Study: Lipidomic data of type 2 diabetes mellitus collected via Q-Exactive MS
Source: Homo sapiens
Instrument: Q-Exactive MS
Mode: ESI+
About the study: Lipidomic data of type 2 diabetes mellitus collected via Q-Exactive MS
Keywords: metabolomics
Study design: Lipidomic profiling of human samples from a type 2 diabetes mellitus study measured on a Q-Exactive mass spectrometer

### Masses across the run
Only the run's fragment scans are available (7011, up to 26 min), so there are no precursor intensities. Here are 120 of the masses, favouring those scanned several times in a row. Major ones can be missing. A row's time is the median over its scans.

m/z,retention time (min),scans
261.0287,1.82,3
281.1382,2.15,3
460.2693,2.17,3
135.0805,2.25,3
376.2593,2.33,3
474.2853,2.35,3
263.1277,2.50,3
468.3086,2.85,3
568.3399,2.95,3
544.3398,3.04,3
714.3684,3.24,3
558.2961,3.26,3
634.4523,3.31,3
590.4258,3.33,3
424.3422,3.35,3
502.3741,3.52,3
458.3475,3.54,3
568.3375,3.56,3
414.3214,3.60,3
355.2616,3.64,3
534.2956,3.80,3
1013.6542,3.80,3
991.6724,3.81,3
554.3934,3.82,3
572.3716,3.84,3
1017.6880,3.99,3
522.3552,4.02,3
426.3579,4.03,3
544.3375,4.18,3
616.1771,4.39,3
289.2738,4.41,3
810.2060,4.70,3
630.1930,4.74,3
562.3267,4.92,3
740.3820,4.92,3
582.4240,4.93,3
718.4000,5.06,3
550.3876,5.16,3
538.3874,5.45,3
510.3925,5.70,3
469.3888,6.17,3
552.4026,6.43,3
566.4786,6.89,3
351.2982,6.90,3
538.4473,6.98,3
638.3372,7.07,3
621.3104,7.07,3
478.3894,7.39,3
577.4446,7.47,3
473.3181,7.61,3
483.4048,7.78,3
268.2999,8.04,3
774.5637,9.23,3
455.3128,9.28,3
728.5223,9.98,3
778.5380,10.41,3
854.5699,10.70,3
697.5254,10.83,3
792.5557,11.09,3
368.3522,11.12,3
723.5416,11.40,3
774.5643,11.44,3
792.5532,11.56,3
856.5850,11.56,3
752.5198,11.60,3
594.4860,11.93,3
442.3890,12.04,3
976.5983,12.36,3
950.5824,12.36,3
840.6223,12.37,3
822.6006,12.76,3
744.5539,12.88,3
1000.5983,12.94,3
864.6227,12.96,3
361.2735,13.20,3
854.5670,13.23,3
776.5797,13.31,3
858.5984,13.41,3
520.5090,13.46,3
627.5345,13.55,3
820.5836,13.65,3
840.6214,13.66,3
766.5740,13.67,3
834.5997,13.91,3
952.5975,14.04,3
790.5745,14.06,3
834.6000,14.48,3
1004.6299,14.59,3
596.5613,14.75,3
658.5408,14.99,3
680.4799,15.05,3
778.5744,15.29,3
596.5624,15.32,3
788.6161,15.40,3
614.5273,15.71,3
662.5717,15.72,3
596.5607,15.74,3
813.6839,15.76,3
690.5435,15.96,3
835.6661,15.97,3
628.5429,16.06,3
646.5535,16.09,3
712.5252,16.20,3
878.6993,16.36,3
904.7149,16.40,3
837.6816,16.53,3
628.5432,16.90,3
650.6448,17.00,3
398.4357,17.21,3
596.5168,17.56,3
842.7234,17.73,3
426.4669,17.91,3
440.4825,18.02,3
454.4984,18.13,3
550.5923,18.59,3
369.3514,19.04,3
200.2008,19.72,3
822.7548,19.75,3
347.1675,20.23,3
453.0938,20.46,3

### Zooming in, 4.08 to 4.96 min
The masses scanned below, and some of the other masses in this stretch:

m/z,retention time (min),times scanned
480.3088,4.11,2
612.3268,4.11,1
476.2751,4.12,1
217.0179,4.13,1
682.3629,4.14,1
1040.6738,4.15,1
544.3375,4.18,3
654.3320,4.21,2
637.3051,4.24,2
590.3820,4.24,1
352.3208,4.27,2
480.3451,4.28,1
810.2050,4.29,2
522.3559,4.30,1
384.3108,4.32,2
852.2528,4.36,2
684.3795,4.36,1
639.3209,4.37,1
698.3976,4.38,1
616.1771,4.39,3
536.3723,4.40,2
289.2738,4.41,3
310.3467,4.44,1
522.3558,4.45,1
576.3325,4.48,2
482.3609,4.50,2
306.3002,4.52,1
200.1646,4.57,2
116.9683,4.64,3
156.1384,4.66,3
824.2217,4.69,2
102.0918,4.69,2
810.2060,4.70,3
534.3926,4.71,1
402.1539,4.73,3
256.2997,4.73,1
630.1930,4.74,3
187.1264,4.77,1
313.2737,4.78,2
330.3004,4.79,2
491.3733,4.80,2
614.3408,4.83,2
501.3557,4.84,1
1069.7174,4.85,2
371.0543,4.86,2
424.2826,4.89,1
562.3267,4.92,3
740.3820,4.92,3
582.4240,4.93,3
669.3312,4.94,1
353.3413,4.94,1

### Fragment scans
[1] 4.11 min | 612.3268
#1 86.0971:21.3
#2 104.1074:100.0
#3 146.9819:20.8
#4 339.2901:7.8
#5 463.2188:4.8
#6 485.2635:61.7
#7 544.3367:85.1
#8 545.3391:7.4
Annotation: Small ions: 104.1074 C5H14NO+, 86.0971 C5H12N+. Formula: undetermined. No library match.

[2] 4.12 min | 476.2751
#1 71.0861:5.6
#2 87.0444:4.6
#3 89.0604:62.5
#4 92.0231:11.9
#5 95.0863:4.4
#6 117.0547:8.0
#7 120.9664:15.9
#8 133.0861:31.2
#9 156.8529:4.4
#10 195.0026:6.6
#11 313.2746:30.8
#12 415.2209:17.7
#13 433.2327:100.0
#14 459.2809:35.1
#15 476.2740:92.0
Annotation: Tentatively the lipid LPE 16:0 (C21H44NO7P, [M+Na]+). Estimated probability 0.61.
Peak formulas, by exact mass: m/z 476.2740 precursor; m/z 433.2327 C19H39NaO7P+ loss of C2H5N; m/z 313.2746 C19H37O3+; m/z 195.0026 C3H9NaO6P+; m/z 133.0861 C6H13O3+; m/z 117.0547 C5H9O3+; m/z 95.0863 C7H11+; m/z 89.0604 C4H9O2+; m/z 87.0444 C4H7O2+; m/z 71.0861 C5H11+

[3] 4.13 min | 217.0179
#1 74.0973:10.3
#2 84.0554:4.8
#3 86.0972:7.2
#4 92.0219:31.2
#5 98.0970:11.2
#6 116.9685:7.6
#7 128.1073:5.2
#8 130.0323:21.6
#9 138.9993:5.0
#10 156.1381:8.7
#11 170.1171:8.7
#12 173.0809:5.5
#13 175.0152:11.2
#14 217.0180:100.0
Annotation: Formula: undetermined. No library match.

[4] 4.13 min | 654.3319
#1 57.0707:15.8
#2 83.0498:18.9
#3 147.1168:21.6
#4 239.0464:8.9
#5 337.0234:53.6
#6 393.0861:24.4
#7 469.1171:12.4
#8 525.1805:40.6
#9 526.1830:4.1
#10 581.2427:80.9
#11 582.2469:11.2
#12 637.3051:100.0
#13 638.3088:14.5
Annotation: Tentative composition C33H54NO8P2+.

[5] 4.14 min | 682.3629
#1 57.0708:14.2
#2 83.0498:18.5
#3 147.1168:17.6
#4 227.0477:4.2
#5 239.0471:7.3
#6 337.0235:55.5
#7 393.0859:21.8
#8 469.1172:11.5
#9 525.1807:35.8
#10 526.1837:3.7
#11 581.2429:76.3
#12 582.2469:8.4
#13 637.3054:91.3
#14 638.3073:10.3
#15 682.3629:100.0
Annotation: Small ions: 147.1168 C11H15+, 83.0498 C5H7O+. Formula: undetermined. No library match.

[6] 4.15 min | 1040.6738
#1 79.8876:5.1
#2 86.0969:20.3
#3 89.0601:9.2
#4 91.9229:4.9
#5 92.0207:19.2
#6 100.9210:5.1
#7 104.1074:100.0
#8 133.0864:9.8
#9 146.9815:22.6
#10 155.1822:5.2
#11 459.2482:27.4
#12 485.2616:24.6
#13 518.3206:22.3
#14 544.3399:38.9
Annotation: Small ions: 133.0864 C6H13O3+, 104.1074 C5H14NO+, 89.0601 C4H9O2+, 86.0969 C5H12N+. Formula: undetermined. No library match.

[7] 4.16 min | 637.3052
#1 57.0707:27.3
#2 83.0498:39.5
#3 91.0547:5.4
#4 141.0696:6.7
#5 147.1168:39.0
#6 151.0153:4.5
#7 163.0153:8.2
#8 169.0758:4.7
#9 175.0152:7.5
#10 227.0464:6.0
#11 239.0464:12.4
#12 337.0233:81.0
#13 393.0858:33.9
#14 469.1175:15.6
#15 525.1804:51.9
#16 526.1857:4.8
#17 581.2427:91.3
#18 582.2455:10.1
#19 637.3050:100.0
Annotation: Tentative composition C33H51O8P2+.

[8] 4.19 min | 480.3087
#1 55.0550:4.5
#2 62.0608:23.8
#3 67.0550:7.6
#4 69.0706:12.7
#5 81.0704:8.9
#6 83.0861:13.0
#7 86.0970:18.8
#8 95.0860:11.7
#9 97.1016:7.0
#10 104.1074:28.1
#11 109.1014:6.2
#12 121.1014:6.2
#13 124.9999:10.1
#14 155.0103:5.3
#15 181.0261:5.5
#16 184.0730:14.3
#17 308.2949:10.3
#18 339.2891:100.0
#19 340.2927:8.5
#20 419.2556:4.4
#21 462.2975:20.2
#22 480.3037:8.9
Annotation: Ion formula C23H47NO7P+; adduct and structure open. Estimated probability 1.00. Class: Glycerophospholipids.
Peak formulas, by exact mass: m/z 308.2949 C20H38NO+; m/z 184.0730 C5H15NO4P+; m/z 181.0261 C5H10O5P+; m/z 155.0103 C3H8O5P+; m/z 124.9999 C2H6O4P+; m/z 121.1014 C9H13+; m/z 109.1014 C8H13+; m/z 104.1074 C5H14NO+; m/z 97.1016 C7H13+; m/z 95.0860 C7H11+; m/z 86.0970 C5H12N+; m/z 83.0861 C6H11+; m/z 81.0704 C6H9+; m/z 69.0706 C5H9+; m/z 67.0550 C5H7+; m/z 62.0608 C2H8NO+; m/z 55.0550 C4H7+

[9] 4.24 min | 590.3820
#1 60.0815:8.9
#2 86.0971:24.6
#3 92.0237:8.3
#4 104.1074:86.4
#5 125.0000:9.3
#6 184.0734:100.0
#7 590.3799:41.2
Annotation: Likely formula C30H56NO8P ([M+H]+, ion C30H57NO8P+). Estimated probability 0.97. Class: Glycerophospholipids.
Peak formulas, by exact mass: m/z 590.3799 precursor; m/z 184.0734 C5H15NO4P+; m/z 125.0000 C2H6O4P+; m/z 104.1074 C5H14NO+; m/z 86.0971 C5H12N+; m/z 60.0815 C3H10N+
Chance of each structure for C30H56NO8P [M+H]+: 0.14 CCCCCc1oc(CCCCCCCCCCC(=O)OCC(O)COP(=O)([O-])OCC[N+](C)(C)C)c(C)c1C (in silico); 0.06 CCCCCc1oc(CCCCCCCCCCC(=O)OC(CO)COP(=O)([O-])OCC[N+](C)(C)C)c(C)c1C (in silico); 0.80 other

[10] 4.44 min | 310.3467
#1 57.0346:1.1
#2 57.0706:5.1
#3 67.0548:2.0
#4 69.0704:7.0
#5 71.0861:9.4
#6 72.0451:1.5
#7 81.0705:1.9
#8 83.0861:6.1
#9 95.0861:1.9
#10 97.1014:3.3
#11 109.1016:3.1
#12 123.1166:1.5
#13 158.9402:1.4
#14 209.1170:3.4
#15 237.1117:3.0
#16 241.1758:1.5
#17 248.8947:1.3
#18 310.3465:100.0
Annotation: Ion formula C21H44N+; adduct and structure open. Estimated probability 0.98.
Peak formulas, by exact mass: m/z 310.3465 precursor; m/z 123.1166 C9H15+; m/z 109.1016 C8H13+; m/z 97.1014 C7H13+; m/z 95.0861 C7H11+; m/z 83.0861 C6H11+; m/z 81.0705 C6H9+; m/z 71.0861 C5H11+; m/z 69.0704 C5H9+; m/z 67.0548 C5H7+; m/z 57.0706 C4H9+

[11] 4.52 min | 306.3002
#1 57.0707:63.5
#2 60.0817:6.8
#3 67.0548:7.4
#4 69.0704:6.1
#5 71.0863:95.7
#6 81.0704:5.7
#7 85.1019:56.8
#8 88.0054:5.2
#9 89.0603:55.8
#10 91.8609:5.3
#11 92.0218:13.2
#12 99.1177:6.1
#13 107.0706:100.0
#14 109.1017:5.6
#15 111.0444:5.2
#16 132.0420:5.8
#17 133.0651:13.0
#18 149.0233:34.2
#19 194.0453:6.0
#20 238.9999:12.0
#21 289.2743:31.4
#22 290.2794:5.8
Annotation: Likely formula C17H36O3 ([M+NH4]+, ion C17H40NO3+). Estimated probability 0.95.
Peak formulas, by exact mass: m/z 289.2743 C17H37O3+ loss of NH3; m/z 109.1017 C8H13+; m/z 107.0706 C4H11O3+; m/z 99.1177 C7H15+; m/z 85.1019 C6H13+; m/z 81.0704 C6H9+; m/z 71.0863 C5H11+; m/z 69.0704 C5H9+; m/z 67.0548 C5H7+; m/z 57.0707 C4H9+
Chance of each structure for C17H36O3 [M+NH4]+: 0.16 2-(2-tridecoxyethoxy)ethanol, CCCCCCCCCCCCCOCCOCCO; 0.84 other

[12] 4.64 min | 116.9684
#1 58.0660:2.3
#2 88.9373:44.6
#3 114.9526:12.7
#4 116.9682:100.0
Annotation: Likely inorganic or metal-containing ion. Estimated probability 0.80.

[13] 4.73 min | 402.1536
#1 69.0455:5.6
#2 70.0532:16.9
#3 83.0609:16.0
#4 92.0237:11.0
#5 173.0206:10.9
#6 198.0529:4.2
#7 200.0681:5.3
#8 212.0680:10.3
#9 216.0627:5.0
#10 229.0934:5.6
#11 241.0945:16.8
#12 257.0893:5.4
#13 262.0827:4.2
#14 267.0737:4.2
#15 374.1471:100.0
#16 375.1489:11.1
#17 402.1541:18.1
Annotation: Small ions: 83.0609 C4H7N2+, 69.0455 C3H5N2+. Tentative formulas, best first: C15H22ClN9NaO+ 0.36. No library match.

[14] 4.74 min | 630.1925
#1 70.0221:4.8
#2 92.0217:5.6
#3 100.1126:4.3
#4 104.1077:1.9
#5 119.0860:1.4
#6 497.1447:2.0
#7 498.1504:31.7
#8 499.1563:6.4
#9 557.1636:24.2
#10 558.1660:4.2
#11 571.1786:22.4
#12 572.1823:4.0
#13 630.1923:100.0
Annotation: Small ions: 104.1077 C5H14NO+, 100.1126 C6H14N+. Formula: undetermined. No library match.

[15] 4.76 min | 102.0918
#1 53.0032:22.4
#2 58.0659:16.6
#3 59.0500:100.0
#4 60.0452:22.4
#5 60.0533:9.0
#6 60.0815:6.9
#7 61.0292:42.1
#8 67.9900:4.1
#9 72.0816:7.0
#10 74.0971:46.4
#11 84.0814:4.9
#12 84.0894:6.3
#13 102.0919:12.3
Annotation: Tentative composition C5H12NO+. Estimated probability 0.90.
Peak formulas, by exact mass: m/z 102.0919 precursor; m/z 84.0814 C5H10N+ loss of H2O; m/z 74.0971 C4H12N+ loss of CO; m/z 72.0816 C4H10N+ loss of CH2O; m/z 60.0815 C3H10N+ loss of C2H2O; m/z 60.0452 C2H6NO+ loss of C3H6; m/z 59.0500 C3H7O+ loss of C2H5N; m/z 58.0659 C3H8N+ loss of C2H4O

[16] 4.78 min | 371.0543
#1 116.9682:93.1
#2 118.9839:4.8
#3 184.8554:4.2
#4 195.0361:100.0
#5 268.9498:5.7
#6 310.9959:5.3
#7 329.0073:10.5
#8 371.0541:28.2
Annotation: Likely metal adduct ion. Estimated probability 0.78.

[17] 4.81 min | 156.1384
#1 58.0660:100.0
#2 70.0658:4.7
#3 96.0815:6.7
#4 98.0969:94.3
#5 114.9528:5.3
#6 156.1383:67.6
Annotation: [M+H]+ of C9H17NO; best candidate, uncertain: Triacetonamine, CC1(C)CC(=O)CC(C)(C)N1. Estimated probability 0.66.
Peak formulas, by exact mass: m/z 156.1383 precursor; m/z 98.0969 C6H12N+ loss of C3H6O; m/z 96.0815 C6H10N+ loss of C3H8O; m/z 70.0658 C4H8N+ loss of C5H10O; m/z 58.0660 C3H8N+ loss of C6H10O
Chance of each structure for C9H17NO [M+H]+: 0.66 Triacetonamine, CC1(C)CC(=O)CC(C)(C)N1; 0.34 other

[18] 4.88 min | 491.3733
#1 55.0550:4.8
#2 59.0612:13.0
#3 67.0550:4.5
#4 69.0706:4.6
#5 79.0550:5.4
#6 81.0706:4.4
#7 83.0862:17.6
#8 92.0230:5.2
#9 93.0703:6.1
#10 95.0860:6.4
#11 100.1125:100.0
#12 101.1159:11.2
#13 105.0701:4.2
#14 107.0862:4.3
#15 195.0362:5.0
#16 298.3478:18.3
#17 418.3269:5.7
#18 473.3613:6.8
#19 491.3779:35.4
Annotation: Small ions: 100.1125 C6H14N+, 95.0860 C7H11+, 93.0703 C7H9+, 83.0862 C6H11+, 79.0550 C6H7+. Formula: undetermined. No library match.

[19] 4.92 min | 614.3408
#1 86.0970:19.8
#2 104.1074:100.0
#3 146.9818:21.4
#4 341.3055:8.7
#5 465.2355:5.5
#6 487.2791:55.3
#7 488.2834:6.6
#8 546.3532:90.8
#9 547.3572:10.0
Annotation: Small ions: 104.1074 C5H14NO+, 86.0970 C5H12N+. Formula: undetermined. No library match.

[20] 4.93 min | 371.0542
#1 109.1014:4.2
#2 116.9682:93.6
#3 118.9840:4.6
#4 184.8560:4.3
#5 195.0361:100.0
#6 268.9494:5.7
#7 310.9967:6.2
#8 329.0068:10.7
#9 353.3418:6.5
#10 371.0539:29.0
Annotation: Likely metal adduct ion. Estimated probability 0.78.

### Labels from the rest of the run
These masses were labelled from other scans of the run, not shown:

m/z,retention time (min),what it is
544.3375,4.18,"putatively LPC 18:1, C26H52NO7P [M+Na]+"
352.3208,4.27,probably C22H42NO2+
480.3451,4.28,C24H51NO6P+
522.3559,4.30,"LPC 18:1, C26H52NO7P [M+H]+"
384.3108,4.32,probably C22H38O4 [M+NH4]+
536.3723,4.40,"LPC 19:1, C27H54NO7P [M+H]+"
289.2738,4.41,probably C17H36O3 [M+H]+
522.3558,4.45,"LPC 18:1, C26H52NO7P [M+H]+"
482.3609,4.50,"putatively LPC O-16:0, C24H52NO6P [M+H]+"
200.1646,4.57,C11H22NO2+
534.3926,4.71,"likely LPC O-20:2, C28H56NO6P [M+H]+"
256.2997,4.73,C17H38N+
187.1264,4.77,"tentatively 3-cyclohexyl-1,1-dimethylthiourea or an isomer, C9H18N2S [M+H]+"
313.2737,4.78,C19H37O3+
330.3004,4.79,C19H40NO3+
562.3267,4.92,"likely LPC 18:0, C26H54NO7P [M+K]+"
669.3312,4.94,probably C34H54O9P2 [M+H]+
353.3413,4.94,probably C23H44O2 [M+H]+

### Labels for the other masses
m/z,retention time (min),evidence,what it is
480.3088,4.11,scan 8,C23H47NO7P+
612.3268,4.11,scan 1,unassigned
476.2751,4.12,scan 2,"tentatively LPE 16:0, C21H44NO7P [M+Na]+"
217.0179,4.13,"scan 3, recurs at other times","unassigned (perhaps background, or a peak's tail)"
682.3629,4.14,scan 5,unassigned
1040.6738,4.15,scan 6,unassigned
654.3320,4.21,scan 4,tentatively C33H54NO8P2+
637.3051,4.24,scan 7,tentatively C33H51O8P2+
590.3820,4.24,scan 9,probably C30H56NO8P [M+H]+
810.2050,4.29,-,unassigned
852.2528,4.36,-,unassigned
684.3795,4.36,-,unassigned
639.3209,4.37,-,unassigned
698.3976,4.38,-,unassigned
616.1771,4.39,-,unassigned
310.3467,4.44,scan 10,C21H44N+
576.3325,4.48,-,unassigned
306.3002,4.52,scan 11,probably C17H36O3 [M+NH4]+
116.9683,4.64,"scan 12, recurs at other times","probably an inorganic or metal-containing ion (perhaps background, or a peak's tail)"
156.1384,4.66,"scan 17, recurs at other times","tentatively Triacetonamine, C9H17NO [M+H]+, usually a lab contaminant (perhaps background, or a peak's tail)"
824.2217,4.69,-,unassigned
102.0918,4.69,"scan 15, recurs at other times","tentatively C5H12NO+ (perhaps background, or a peak's tail)"
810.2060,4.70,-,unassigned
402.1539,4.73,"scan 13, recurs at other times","unassigned (perhaps background, or a peak's tail)"
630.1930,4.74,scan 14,unassigned
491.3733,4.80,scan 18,unassigned
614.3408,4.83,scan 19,unassigned
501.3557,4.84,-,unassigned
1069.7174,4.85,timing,probably [2M+Na]+ of the molecule that gives 562.3267 (likely LPC 18:0)
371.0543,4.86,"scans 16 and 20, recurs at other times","probably a metal adduct ion (perhaps background, or a peak's tail)"
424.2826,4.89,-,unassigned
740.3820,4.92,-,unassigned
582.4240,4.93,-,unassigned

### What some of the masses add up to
- At 4.92 min, 2 masses probably come from one molecule, likely LPC 18:0 (C26H54NO7P): 562.3267 [M+K]+ and 1069.7174 [2M+Na]+.